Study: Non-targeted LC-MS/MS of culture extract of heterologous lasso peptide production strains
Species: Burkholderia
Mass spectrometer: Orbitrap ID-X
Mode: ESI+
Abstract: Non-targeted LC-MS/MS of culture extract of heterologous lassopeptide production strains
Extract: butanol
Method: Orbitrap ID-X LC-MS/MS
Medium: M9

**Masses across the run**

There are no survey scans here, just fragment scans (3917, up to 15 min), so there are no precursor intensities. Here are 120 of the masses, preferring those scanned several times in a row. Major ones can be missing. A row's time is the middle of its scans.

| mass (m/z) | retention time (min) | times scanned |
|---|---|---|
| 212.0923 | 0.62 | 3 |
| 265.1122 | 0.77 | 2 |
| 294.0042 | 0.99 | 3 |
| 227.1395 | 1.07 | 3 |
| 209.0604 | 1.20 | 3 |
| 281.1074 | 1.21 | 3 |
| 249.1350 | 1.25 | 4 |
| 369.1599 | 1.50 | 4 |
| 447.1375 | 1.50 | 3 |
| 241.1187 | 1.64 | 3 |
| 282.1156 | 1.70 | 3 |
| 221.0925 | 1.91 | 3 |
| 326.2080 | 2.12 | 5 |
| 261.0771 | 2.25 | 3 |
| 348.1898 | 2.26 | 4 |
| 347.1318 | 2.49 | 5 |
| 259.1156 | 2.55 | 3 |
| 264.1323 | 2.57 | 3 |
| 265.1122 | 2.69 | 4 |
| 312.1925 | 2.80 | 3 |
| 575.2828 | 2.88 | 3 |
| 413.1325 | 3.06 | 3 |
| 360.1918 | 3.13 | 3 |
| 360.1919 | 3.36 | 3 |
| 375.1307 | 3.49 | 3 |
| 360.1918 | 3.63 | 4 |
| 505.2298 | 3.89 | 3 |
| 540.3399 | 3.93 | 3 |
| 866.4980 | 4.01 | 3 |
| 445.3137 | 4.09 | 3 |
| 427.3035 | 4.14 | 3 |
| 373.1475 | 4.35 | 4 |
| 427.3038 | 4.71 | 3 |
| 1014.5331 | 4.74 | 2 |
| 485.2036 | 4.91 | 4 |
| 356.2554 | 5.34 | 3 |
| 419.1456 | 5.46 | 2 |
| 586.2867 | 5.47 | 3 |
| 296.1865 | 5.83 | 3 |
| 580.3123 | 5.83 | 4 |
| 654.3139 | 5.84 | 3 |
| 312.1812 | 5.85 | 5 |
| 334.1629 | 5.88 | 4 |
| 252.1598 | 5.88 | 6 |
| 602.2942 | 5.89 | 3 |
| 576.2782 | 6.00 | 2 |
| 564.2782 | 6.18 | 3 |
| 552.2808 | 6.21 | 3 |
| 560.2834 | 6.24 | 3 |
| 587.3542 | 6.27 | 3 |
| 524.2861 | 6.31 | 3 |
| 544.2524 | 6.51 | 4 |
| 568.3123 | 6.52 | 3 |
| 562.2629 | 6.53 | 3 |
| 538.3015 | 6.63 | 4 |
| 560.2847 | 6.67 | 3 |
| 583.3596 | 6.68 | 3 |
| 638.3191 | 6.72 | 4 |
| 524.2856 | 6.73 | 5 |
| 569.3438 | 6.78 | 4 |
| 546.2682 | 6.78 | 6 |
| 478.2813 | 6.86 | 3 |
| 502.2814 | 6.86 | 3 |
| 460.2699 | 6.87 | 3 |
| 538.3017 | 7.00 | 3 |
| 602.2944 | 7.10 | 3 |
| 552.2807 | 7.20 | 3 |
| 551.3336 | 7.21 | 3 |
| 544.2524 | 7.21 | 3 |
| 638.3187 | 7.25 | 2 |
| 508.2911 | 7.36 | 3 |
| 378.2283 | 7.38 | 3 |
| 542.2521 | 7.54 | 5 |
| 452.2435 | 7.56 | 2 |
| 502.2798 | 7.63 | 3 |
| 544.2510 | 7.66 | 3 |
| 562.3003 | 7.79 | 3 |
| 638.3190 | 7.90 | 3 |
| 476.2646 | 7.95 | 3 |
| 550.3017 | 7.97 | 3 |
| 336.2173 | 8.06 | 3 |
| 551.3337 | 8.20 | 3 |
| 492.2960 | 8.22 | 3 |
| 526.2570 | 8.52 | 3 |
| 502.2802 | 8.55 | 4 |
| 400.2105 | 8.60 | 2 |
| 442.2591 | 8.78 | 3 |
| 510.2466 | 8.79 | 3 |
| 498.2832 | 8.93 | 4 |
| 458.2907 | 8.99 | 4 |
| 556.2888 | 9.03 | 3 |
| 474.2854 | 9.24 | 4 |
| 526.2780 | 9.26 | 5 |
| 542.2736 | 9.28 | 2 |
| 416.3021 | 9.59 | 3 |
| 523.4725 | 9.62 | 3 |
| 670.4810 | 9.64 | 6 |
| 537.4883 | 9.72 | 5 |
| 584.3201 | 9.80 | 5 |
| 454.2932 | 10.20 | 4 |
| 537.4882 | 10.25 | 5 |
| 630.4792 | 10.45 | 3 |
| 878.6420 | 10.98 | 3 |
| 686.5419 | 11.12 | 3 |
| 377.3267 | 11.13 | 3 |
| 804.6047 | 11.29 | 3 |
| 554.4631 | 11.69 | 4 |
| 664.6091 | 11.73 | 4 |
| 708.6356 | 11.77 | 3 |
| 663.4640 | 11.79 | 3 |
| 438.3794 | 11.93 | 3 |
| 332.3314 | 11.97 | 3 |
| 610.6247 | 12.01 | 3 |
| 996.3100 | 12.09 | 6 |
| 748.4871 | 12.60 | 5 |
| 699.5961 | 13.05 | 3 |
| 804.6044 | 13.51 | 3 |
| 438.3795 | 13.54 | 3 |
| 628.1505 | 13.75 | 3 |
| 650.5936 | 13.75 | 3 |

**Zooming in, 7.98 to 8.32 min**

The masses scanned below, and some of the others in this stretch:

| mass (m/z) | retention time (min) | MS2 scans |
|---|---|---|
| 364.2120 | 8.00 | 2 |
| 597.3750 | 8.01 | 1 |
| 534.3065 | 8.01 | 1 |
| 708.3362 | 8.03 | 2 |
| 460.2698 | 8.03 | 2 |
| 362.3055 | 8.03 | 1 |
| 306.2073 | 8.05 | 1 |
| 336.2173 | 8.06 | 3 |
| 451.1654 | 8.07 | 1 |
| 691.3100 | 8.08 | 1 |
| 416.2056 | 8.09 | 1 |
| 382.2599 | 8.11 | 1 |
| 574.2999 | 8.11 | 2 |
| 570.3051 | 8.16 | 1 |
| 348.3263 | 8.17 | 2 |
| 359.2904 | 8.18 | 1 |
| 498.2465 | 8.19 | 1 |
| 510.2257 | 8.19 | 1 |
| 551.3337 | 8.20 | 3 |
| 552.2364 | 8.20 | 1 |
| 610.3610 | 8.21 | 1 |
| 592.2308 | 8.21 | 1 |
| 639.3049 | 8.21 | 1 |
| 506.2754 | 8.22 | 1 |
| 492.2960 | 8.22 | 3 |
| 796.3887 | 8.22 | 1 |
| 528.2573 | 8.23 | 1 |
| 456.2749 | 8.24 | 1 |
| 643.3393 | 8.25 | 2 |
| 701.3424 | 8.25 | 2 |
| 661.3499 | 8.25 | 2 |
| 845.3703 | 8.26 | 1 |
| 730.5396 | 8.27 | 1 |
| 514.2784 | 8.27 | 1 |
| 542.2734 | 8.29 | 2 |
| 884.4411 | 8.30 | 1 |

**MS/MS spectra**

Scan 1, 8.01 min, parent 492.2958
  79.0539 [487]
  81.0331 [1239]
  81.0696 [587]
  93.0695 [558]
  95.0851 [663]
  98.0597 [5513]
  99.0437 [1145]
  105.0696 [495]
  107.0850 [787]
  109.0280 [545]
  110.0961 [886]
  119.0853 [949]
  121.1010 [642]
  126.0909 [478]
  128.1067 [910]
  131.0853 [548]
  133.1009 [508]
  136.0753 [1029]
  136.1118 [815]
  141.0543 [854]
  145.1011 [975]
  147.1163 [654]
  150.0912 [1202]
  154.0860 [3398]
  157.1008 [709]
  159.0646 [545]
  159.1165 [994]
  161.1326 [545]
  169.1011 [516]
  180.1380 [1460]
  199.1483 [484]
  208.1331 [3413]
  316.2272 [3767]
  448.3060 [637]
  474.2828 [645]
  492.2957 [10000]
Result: The ion is C27H42NO7+. Possibly formed in the source. Estimated probability 1.00.
Annotated peaks:
m/z 79.0539 C6H7+
m/z 81.0331 C5H5O+
m/z 81.0696 C6H9+
m/z 93.0695 C7H9+
m/z 95.0851 C7H11+
m/z 98.0597 C5H8NO+
m/z 99.0437 C5H7O2+
m/z 105.0696 C8H9+
m/z 107.0850 C8H11+
m/z 109.0280 C6H5O2+
m/z 110.0961 C7H12N+
m/z 119.0853 C9H11+
m/z 121.1010 C9H13+
m/z 126.0909 C7H12NO+
m/z 128.1067 C7H14NO+
m/z 131.0853 C10H11+
m/z 133.1009 C10H13+
m/z 136.0753 C8H10NO+
m/z 136.1118 C9H14N+
m/z 141.0543 C7H9O3+
m/z 145.1011 C11H13+
m/z 147.1163 C11H15+
m/z 150.0912 C9H12NO+
m/z 154.0860 C8H12NO2+
m/z 157.1008 C12H13+
m/z 159.0646 C7H11O4+
m/z 159.1165 C12H15+
m/z 161.1326 C12H17+
m/z 169.1011 C13H13+
m/z 180.1380 C11H18NO+
m/z 199.1483 C15H19+
m/z 208.1331 C12H18NO2+
m/z 316.2272 C20H30NO2+
m/z 448.3060 C26H42NO5+
m/z 474.2828 C27H40NO6+
m/z 492.2957 C27H42NO7+ precursor

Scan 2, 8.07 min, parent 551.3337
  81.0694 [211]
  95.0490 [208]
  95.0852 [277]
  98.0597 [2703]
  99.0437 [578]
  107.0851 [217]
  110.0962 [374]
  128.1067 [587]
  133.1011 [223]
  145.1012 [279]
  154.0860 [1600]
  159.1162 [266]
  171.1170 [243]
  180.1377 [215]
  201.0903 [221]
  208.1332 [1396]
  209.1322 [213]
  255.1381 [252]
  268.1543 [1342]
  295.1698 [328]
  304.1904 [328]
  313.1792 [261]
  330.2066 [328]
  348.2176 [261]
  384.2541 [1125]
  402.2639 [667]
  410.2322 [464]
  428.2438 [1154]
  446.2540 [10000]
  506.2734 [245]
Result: Ion C29H47N2O8+, likely [M+NH4]+ of C29H43NO8; structure open. Estimated probability 0.97.
Annotated peaks:
m/z 98.0597 C5H8NO+
m/z 99.0437 C5H7O2+
m/z 128.1067 C7H14NO+
m/z 154.0860 C8H12NO2+
m/z 208.1332 C12H18NO2+
m/z 268.1543 C14H22NO4+
m/z 384.2541 C24H34NO3+
m/z 402.2639 C24H36NO4+
m/z 446.2540 C25H36NO6+

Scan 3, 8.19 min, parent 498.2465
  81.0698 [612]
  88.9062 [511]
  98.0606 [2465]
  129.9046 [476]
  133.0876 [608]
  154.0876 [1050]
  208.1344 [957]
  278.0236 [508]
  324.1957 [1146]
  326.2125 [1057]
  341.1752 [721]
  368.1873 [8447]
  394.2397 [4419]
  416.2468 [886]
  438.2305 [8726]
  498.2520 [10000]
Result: Small ions: 98.0606 C5H8NO+, 81.0698 C6H9+. No formula scored well. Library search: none.

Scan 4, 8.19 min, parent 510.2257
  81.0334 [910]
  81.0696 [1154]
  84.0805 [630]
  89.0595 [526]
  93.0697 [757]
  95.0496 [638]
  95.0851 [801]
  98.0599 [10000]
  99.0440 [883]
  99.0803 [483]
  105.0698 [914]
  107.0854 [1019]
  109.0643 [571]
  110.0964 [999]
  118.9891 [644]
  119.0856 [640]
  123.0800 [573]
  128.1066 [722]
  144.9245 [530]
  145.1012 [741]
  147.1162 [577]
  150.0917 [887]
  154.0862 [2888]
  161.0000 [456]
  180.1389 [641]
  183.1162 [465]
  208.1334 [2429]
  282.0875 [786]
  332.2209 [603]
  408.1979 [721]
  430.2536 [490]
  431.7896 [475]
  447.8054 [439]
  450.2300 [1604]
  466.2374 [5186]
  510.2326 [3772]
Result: The ion is C27H37KNO6+. Another ion of the same compound would help confirm this. Estimated probability 0.91.
Annotated peaks:
m/z 81.0334 C5H5O+
m/z 81.0696 C6H9+
m/z 84.0805 C5H10N+
m/z 93.0697 C7H9+
m/z 95.0496 C6H7O+
m/z 95.0851 C7H11+
m/z 98.0599 C5H8NO+
m/z 99.0440 C5H7O2+
m/z 99.0803 C6H11O+
m/z 105.0698 C8H9+
m/z 107.0854 C8H11+
m/z 109.0643 C7H9O+
m/z 110.0964 C7H12N+
m/z 118.9891 C5H4KO+
m/z 119.0856 C9H11+
m/z 123.0800 C8H11O+
m/z 128.1066 C7H14NO+
m/z 145.1012 C11H13+
m/z 147.1162 C11H15+
m/z 150.0917 C9H12NO+
m/z 154.0862 C8H12NO2+
m/z 161.0000 C7H6KO2+
m/z 180.1389 C11H18NO+
m/z 183.1162 C14H15+
m/z 208.1334 C12H18NO2+
m/z 332.2209 C20H30NO3+
m/z 466.2374 C26H37KNO4+

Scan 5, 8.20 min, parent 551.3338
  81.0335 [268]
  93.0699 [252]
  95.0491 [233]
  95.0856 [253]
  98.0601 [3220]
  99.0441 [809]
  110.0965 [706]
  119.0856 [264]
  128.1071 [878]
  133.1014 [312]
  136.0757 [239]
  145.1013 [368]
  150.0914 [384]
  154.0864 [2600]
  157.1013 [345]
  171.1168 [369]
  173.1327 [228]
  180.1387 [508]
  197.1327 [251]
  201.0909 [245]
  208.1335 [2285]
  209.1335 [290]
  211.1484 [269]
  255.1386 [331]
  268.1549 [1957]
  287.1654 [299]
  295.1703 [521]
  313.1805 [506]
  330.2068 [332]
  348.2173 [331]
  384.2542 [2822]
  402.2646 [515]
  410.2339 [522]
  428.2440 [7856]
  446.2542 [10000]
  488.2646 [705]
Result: Ion C29H47N2O8+, likely [M+NH4]+ of C29H43NO8; structure open. Estimated probability 0.97.
Annotated peaks:
m/z 98.0601 C5H8NO+
m/z 99.0441 C5H7O2+
m/z 110.0965 C7H12N+
m/z 128.1071 C7H14NO+
m/z 154.0864 C8H12NO2+
m/z 180.1387 C11H18NO+
m/z 208.1335 C12H18NO2+
m/z 268.1549 C14H22NO4+
m/z 295.1703 C20H23O2+
m/z 313.1805 C20H25O3+
m/z 384.2542 C24H34NO3+
m/z 402.2646 C24H36NO4+
m/z 446.2542 C25H36NO6+
m/z 488.2646 C27H38NO7+

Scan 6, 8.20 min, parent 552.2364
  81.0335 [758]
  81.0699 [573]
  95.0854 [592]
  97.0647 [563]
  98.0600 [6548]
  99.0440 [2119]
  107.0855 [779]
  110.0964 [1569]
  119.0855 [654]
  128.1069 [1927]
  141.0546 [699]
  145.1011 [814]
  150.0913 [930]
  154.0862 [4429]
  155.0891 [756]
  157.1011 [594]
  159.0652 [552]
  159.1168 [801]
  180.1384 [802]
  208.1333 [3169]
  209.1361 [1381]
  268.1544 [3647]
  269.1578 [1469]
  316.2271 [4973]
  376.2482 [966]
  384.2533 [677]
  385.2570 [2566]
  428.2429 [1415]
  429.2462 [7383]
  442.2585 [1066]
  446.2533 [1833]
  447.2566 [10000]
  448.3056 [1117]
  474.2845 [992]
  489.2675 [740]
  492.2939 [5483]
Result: The ion is C28H39ClNO8+. Another ion of the same compound would help confirm this. Estimated probability 0.91.
Annotated peaks:
m/z 81.0335 C5H5O+
m/z 81.0699 C6H9+
m/z 95.0854 C7H11+
m/z 97.0647 C6H9O+
m/z 98.0600 C5H8NO+
m/z 99.0440 C5H7O2+
m/z 107.0855 C8H11+
m/z 110.0964 C7H12N+
m/z 119.0855 C9H11+
m/z 128.1069 C7H14NO+
m/z 141.0546 C7H9O3+
m/z 145.1011 C11H13+
m/z 150.0913 C9H12NO+
m/z 154.0862 C8H12NO2+
m/z 157.1011 C12H13+
m/z 159.0652 C7H11O4+
m/z 159.1168 C12H15+
m/z 180.1384 C11H18NO+
m/z 208.1333 C12H18NO2+
m/z 268.1544 C14H22NO4+
m/z 316.2271 C20H30NO2+
m/z 376.2482 C22H34NO4+
m/z 384.2533 C24H34NO3+
m/z 428.2429 C25H34NO5+
m/z 429.2462 C22H37O8+
m/z 442.2585 C26H36NO5+
m/z 446.2533 C25H36NO6+

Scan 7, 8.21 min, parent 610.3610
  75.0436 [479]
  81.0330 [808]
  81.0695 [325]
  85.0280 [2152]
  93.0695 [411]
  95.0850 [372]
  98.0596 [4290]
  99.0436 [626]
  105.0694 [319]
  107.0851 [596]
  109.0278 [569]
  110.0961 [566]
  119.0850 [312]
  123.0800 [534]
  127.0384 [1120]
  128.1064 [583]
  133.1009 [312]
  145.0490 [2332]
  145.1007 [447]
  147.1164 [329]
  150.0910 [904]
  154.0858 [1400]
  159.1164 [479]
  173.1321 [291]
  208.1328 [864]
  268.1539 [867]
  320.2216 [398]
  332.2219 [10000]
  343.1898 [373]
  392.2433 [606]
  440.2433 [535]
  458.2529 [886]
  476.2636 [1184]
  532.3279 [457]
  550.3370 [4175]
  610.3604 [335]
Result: The ion is C32H52NO10+. Estimated probability 0.98.
Annotated peaks:
m/z 75.0436 C3H7O2+
m/z 81.0330 C5H5O+
m/z 85.0280 C4H5O2+
m/z 93.0695 C7H9+
m/z 98.0596 C5H8NO+
m/z 99.0436 C5H7O2+
m/z 107.0851 C8H11+
m/z 109.0278 C6H5O2+
m/z 110.0961 C7H12N+
m/z 123.0800 C8H11O+
m/z 127.0384 C6H7O3+
m/z 128.1064 C7H14NO+
m/z 145.0490 C6H9O4+
m/z 145.1007 C11H13+
m/z 150.0910 C9H12NO+
m/z 154.0858 C8H12NO2+
m/z 159.1164 C12H15+
m/z 208.1328 C12H18NO2+
m/z 268.1539 C14H22NO4+
m/z 332.2219 C20H30NO3+
m/z 392.2433 C22H34NO5+
m/z 476.2636 C26H38NO7+
m/z 532.3279 C30H46NO7+
m/z 550.3370 C30H48NO8+
m/z 610.3604 C32H52NO10+ precursor

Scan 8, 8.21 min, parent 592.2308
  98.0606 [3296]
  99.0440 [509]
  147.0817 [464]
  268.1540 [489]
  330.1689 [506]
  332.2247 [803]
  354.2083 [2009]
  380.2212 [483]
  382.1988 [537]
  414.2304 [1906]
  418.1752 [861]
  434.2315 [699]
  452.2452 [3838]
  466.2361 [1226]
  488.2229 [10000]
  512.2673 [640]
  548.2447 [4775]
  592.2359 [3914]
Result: Best ion formula, uncertain: C28H40ClNNaO9+. Another ion of the same compound would help confirm this.

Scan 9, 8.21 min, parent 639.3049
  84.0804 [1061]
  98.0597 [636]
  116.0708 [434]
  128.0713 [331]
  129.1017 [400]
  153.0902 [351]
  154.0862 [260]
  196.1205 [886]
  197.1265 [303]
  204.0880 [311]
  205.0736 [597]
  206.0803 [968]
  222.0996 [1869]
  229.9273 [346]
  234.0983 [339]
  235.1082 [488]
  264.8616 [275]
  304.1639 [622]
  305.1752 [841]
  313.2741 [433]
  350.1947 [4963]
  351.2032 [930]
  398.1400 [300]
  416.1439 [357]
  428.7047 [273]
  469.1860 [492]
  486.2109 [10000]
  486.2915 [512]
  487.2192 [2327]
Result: Best ion formula, uncertain: C28H48NO15+. What was isolated is the M+1 isotope of that ion. Estimated probability 0.55.

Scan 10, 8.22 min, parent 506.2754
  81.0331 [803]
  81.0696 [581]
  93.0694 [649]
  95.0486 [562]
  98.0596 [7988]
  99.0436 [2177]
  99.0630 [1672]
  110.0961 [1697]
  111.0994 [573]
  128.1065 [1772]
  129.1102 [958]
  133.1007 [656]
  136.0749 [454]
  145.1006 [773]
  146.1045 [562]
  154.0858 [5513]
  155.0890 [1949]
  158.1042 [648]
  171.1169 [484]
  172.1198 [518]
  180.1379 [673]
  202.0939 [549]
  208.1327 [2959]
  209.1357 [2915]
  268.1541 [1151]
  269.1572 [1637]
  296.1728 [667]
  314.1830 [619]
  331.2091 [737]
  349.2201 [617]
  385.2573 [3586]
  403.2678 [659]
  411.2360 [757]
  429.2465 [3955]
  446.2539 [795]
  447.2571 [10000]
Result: Ion C27H40NO8+, likely [M+H]+ of C27H39NO8; structure open. Estimated probability 0.81.
Annotated peaks:
m/z 81.0331 C5H5O+
m/z 81.0696 C6H9+
m/z 93.0694 C7H9+
m/z 95.0486 C6H7O+
m/z 98.0596 C5H8NO+
m/z 99.0436 C5H7O2+
m/z 110.0961 C7H12N+
m/z 128.1065 C7H14NO+
m/z 133.1007 C10H13+
m/z 136.0749 C8H10NO+
m/z 145.1006 C11H13+
m/z 154.0858 C8H12NO2+
m/z 171.1169 C13H15+
m/z 180.1379 C11H18NO+
m/z 208.1327 C12H18NO2+
m/z 268.1541 C14H22NO4+
m/z 385.2573 C21H37O6+
m/z 411.2360 C22H35O7+
m/z 429.2465 C22H37O8+
m/z 446.2539 C25H36NO6+

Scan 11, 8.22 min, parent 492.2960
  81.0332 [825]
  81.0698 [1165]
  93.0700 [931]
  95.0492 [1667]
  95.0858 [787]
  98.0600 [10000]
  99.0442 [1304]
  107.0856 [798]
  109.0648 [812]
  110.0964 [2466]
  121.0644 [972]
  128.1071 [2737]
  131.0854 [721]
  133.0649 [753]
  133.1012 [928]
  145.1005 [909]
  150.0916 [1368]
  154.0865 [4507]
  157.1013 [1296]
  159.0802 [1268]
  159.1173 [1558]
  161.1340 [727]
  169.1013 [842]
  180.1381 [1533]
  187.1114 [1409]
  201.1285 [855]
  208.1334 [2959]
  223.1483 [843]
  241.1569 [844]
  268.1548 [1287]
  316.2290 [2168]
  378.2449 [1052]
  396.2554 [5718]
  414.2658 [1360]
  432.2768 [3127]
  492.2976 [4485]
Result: Tentatively CC(=O)OC(C)C=CC(=O)NC1CC(C)C(CC=C(C)C=CC2OC(C)CC3(CO3)C2O)OC1C or a related isomer (C27H41NO7, [M+H]+). Estimated probability 0.51.
Annotated peaks:
m/z 81.0332 C5H5O+
m/z 81.0698 C6H9+
m/z 93.0700 C7H9+
m/z 95.0492 C6H7O+
m/z 95.0858 C7H11+
m/z 98.0600 C5H8NO+
m/z 99.0442 C5H7O2+
m/z 107.0856 C8H11+
m/z 109.0648 C7H9O+
m/z 110.0964 C7H12N+
m/z 121.0644 C8H9O+
m/z 128.1071 C7H14NO+
m/z 131.0854 C10H11+
m/z 133.0649 C9H9O+
m/z 133.1012 C10H13+
m/z 145.1005 C11H13+
m/z 150.0916 C9H12NO+
m/z 154.0865 C8H12NO2+
m/z 157.1013 C12H13+
m/z 159.0802 C11H11O+
m/z 159.1173 C12H15+
m/z 169.1013 C13H13+
m/z 180.1381 C11H18NO+
m/z 187.1114 C13H15O+
m/z 208.1334 C12H18NO2+
m/z 223.1483 C17H19+
m/z 268.1548 C14H22NO4+
m/z 492.2976 C27H42NO7+ precursor

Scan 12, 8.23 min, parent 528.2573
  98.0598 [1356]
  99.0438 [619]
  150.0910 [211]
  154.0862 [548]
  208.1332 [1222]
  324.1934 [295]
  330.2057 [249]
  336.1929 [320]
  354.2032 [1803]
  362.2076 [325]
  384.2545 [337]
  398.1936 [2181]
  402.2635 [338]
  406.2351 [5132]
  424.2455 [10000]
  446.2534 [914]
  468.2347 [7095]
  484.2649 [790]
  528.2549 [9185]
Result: Ion C27H39NNaO8+, likely [M+Na]+ of C27H39NO8; structure open. Estimated probability 0.99.
Annotated peaks:
m/z 98.0598 C5H8NO+
m/z 99.0438 C5H7O2+
m/z 154.0862 C8H12NO2+
m/z 208.1332 C12H18NO2+
m/z 354.2032 C20H29NNaO3+
m/z 398.1936 C21H29NNaO5+
m/z 406.2351 C24H33NNaO3+
m/z 424.2455 C24H35NNaO4+
m/z 446.2534 C25H36NO6+
m/z 468.2347 C25H35NNaO6+
m/z 484.2649 C26H39NNaO6+
m/z 528.2549 C27H39NNaO8+ precursor

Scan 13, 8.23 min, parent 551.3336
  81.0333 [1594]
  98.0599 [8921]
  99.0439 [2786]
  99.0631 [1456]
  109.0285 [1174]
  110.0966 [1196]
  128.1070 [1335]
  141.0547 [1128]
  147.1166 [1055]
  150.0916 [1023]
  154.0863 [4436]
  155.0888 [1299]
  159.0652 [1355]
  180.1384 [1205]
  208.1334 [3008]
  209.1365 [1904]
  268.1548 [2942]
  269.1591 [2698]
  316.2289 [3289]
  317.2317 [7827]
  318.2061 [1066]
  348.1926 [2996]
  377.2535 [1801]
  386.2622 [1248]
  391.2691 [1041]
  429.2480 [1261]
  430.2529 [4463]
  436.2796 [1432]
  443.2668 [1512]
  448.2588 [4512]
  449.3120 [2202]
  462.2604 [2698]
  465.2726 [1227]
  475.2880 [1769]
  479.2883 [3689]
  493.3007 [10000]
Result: Best ion formula, uncertain: C29H47N2O8+. Estimated probability 0.82.
Annotated peaks:
m/z 81.0333 C5H5O+
m/z 98.0599 C5H8NO+
m/z 99.0439 C5H7O2+
m/z 109.0285 C6H5O2+
m/z 110.0966 C7H12N+
m/z 128.1070 C7H14NO+
m/z 141.0547 C7H9O3+
m/z 147.1166 C11H15+
m/z 150.0916 C9H12NO+
m/z 154.0863 C8H12NO2+
m/z 159.0652 C7H11O4+
m/z 180.1384 C11H18NO+
m/z 208.1334 C12H18NO2+
m/z 268.1548 C14H22NO4+
m/z 269.1591 C11H25O7+
m/z 317.2317 C17H33O5+
m/z 318.2061 C19H28NO3+
m/z 348.1926 C20H28O5+•
m/z 377.2535 C19H37O7+
m/z 391.2691 C20H39O7+
m/z 429.2480 C22H37O8+
m/z 443.2668 C26H37NO5+•
m/z 462.2604 C26H38O7+•

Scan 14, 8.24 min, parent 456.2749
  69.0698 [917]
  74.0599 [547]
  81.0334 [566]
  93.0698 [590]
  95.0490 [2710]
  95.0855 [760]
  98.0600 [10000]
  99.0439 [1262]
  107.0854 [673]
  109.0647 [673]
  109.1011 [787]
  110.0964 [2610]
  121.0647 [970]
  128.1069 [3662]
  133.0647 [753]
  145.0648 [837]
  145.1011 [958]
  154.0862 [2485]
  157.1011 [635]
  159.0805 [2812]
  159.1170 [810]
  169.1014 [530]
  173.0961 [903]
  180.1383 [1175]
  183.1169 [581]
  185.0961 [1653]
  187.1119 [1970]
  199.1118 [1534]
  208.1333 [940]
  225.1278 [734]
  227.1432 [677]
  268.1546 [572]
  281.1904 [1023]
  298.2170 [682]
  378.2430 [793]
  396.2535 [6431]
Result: The ion is C27H38NO5+. Estimated probability 1.00.
Annotated peaks:
m/z 69.0698 C5H9+
m/z 74.0599 C3H8NO+
m/z 81.0334 C5H5O+
m/z 93.0698 C7H9+
m/z 95.0490 C6H7O+
m/z 95.0855 C7H11+
m/z 98.0600 C5H8NO+
m/z 99.0439 C5H7O2+
m/z 107.0854 C8H11+
m/z 109.0647 C7H9O+
m/z 109.1011 C8H13+
m/z 110.0964 C7H12N+
m/z 121.0647 C8H9O+
m/z 128.1069 C7H14NO+
m/z 133.0647 C9H9O+
m/z 145.0648 C10H9O+
m/z 145.1011 C11H13+
m/z 154.0862 C8H12NO2+
m/z 157.1011 C12H13+
m/z 159.0805 C11H11O+
m/z 159.1170 C12H15+
m/z 169.1014 C13H13+
m/z 173.0961 C12H13O+
m/z 180.1383 C11H18NO+
m/z 183.1169 C14H15+
m/z 185.0961 C13H13O+
m/z 187.1119 C13H15O+
m/z 199.1118 C14H15O+
m/z 208.1333 C12H18NO2+
m/z 225.1278 C16H17O+
m/z 227.1432 C16H19O+
m/z 268.1546 C14H22NO4+
m/z 281.1904 C20H25O+
m/z 298.2170 C20H28NO+
m/z 378.2430 C25H32NO2+
m/z 396.2535 C25H34NO3+

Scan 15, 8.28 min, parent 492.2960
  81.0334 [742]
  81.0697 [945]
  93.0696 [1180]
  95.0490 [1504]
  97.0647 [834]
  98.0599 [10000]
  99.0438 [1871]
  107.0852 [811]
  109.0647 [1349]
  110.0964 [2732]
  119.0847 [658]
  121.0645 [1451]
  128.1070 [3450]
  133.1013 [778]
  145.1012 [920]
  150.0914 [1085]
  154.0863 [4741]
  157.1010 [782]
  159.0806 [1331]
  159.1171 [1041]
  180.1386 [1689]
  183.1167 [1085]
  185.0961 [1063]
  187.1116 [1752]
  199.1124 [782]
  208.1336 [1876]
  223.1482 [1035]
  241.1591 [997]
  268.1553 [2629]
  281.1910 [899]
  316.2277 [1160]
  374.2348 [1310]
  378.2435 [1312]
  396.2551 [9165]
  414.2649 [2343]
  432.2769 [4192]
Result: Tentatively CC(=O)OC(C)C=CC(=O)NC1CC(C)C(CC=C(C)C=CC2OC(C)CC3(CO3)C2O)OC1C or a related isomer (C27H41NO7, [M+H]+). Estimated probability 0.51.
Annotated peaks:
m/z 81.0334 C5H5O+
m/z 81.0697 C6H9+
m/z 93.0696 C7H9+
m/z 95.0490 C6H7O+
m/z 97.0647 C6H9O+
m/z 98.0599 C5H8NO+
m/z 99.0438 C5H7O2+
m/z 107.0852 C8H11+
m/z 109.0647 C7H9O+
m/z 110.0964 C7H12N+
m/z 119.0847 C9H11+
m/z 121.0645 C8H9O+
m/z 128.1070 C7H14NO+
m/z 133.1013 C10H13+
m/z 145.1012 C11H13+
m/z 150.0914 C9H12NO+
m/z 154.0863 C8H12NO2+
m/z 157.1010 C12H13+
m/z 159.0806 C11H11O+
m/z 159.1171 C12H15+
m/z 180.1386 C11H18NO+
m/z 183.1167 C14H15+
m/z 185.0961 C13H13O+
m/z 187.1116 C13H15O+
m/z 199.1124 C14H15O+
m/z 208.1336 C12H18NO2+
m/z 223.1482 C17H19+
m/z 241.1591 C17H21O+
m/z 268.1553 C14H22NO4+
m/z 281.1910 C20H25O+
m/z 316.2277 C20H30NO2+
m/z 378.2435 C25H32NO2+
m/z 414.2649 C25H36NO4+

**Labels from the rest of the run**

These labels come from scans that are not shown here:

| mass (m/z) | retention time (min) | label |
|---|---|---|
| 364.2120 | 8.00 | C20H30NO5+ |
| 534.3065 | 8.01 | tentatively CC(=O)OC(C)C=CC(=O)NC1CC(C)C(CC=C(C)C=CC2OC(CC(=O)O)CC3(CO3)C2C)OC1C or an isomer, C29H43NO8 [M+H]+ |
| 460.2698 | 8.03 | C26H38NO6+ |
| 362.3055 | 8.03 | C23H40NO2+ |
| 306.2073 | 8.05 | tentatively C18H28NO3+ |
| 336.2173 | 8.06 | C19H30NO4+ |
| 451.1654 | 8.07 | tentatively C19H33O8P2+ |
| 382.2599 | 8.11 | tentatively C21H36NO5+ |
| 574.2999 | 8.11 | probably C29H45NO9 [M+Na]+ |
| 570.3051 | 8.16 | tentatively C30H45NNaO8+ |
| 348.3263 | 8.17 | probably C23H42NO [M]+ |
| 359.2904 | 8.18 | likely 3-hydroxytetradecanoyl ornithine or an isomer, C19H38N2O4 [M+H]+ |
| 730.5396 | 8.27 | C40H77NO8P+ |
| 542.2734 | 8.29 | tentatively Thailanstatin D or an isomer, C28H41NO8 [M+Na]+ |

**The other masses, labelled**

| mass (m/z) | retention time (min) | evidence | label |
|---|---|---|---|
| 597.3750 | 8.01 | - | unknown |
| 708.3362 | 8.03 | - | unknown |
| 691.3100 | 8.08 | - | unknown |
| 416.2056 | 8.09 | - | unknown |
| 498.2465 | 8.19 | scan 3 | unknown |
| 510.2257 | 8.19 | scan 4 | probably C27H37KNO6+ |
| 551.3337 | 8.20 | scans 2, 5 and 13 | probably C29H43NO8 [M+NH4]+ |
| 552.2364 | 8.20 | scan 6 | probably C28H39ClNO8+ |
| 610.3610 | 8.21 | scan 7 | C32H52NO10+ |
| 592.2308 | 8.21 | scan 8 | tentatively C28H40ClNNaO9+ |
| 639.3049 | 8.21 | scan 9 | perhaps an isotope peak of C28H48NO15+ |
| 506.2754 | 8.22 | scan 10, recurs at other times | probably C27H39NO8 [M+H]+ (perhaps background, or a peak's tail) |
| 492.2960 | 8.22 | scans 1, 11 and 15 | tentatively CC(=O)OC(C)C=CC(=O)NC1CC(C)C(CC=C(C)C=CC2OC(C)CC3(CO3)C2O)OC1C or an isomer, C27H41NO7 [M+H]+ |
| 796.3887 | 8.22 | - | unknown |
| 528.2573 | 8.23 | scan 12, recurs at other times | probably C27H39NO8 [M+Na]+ (perhaps background, or a peak's tail) |
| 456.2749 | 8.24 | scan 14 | C27H38NO5+ |
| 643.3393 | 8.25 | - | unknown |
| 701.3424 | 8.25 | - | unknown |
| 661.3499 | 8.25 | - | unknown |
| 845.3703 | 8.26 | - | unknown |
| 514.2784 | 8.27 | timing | probably [M+Na]+ of the molecule that gives 492.2960 (C27H41NO7) |
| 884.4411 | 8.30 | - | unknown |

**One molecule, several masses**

- At 8.22 min, 2 masses probably come from one molecule, tentatively CC(=O)OC(C)C=CC(=O)NC1CC(C)C(CC=C(C)C=CC2OC(C)CC3(CO3)C2O)OC1C or an isomer (C27H41NO7): 492.2960 [M+H]+ and 514.2784 [M+Na]+.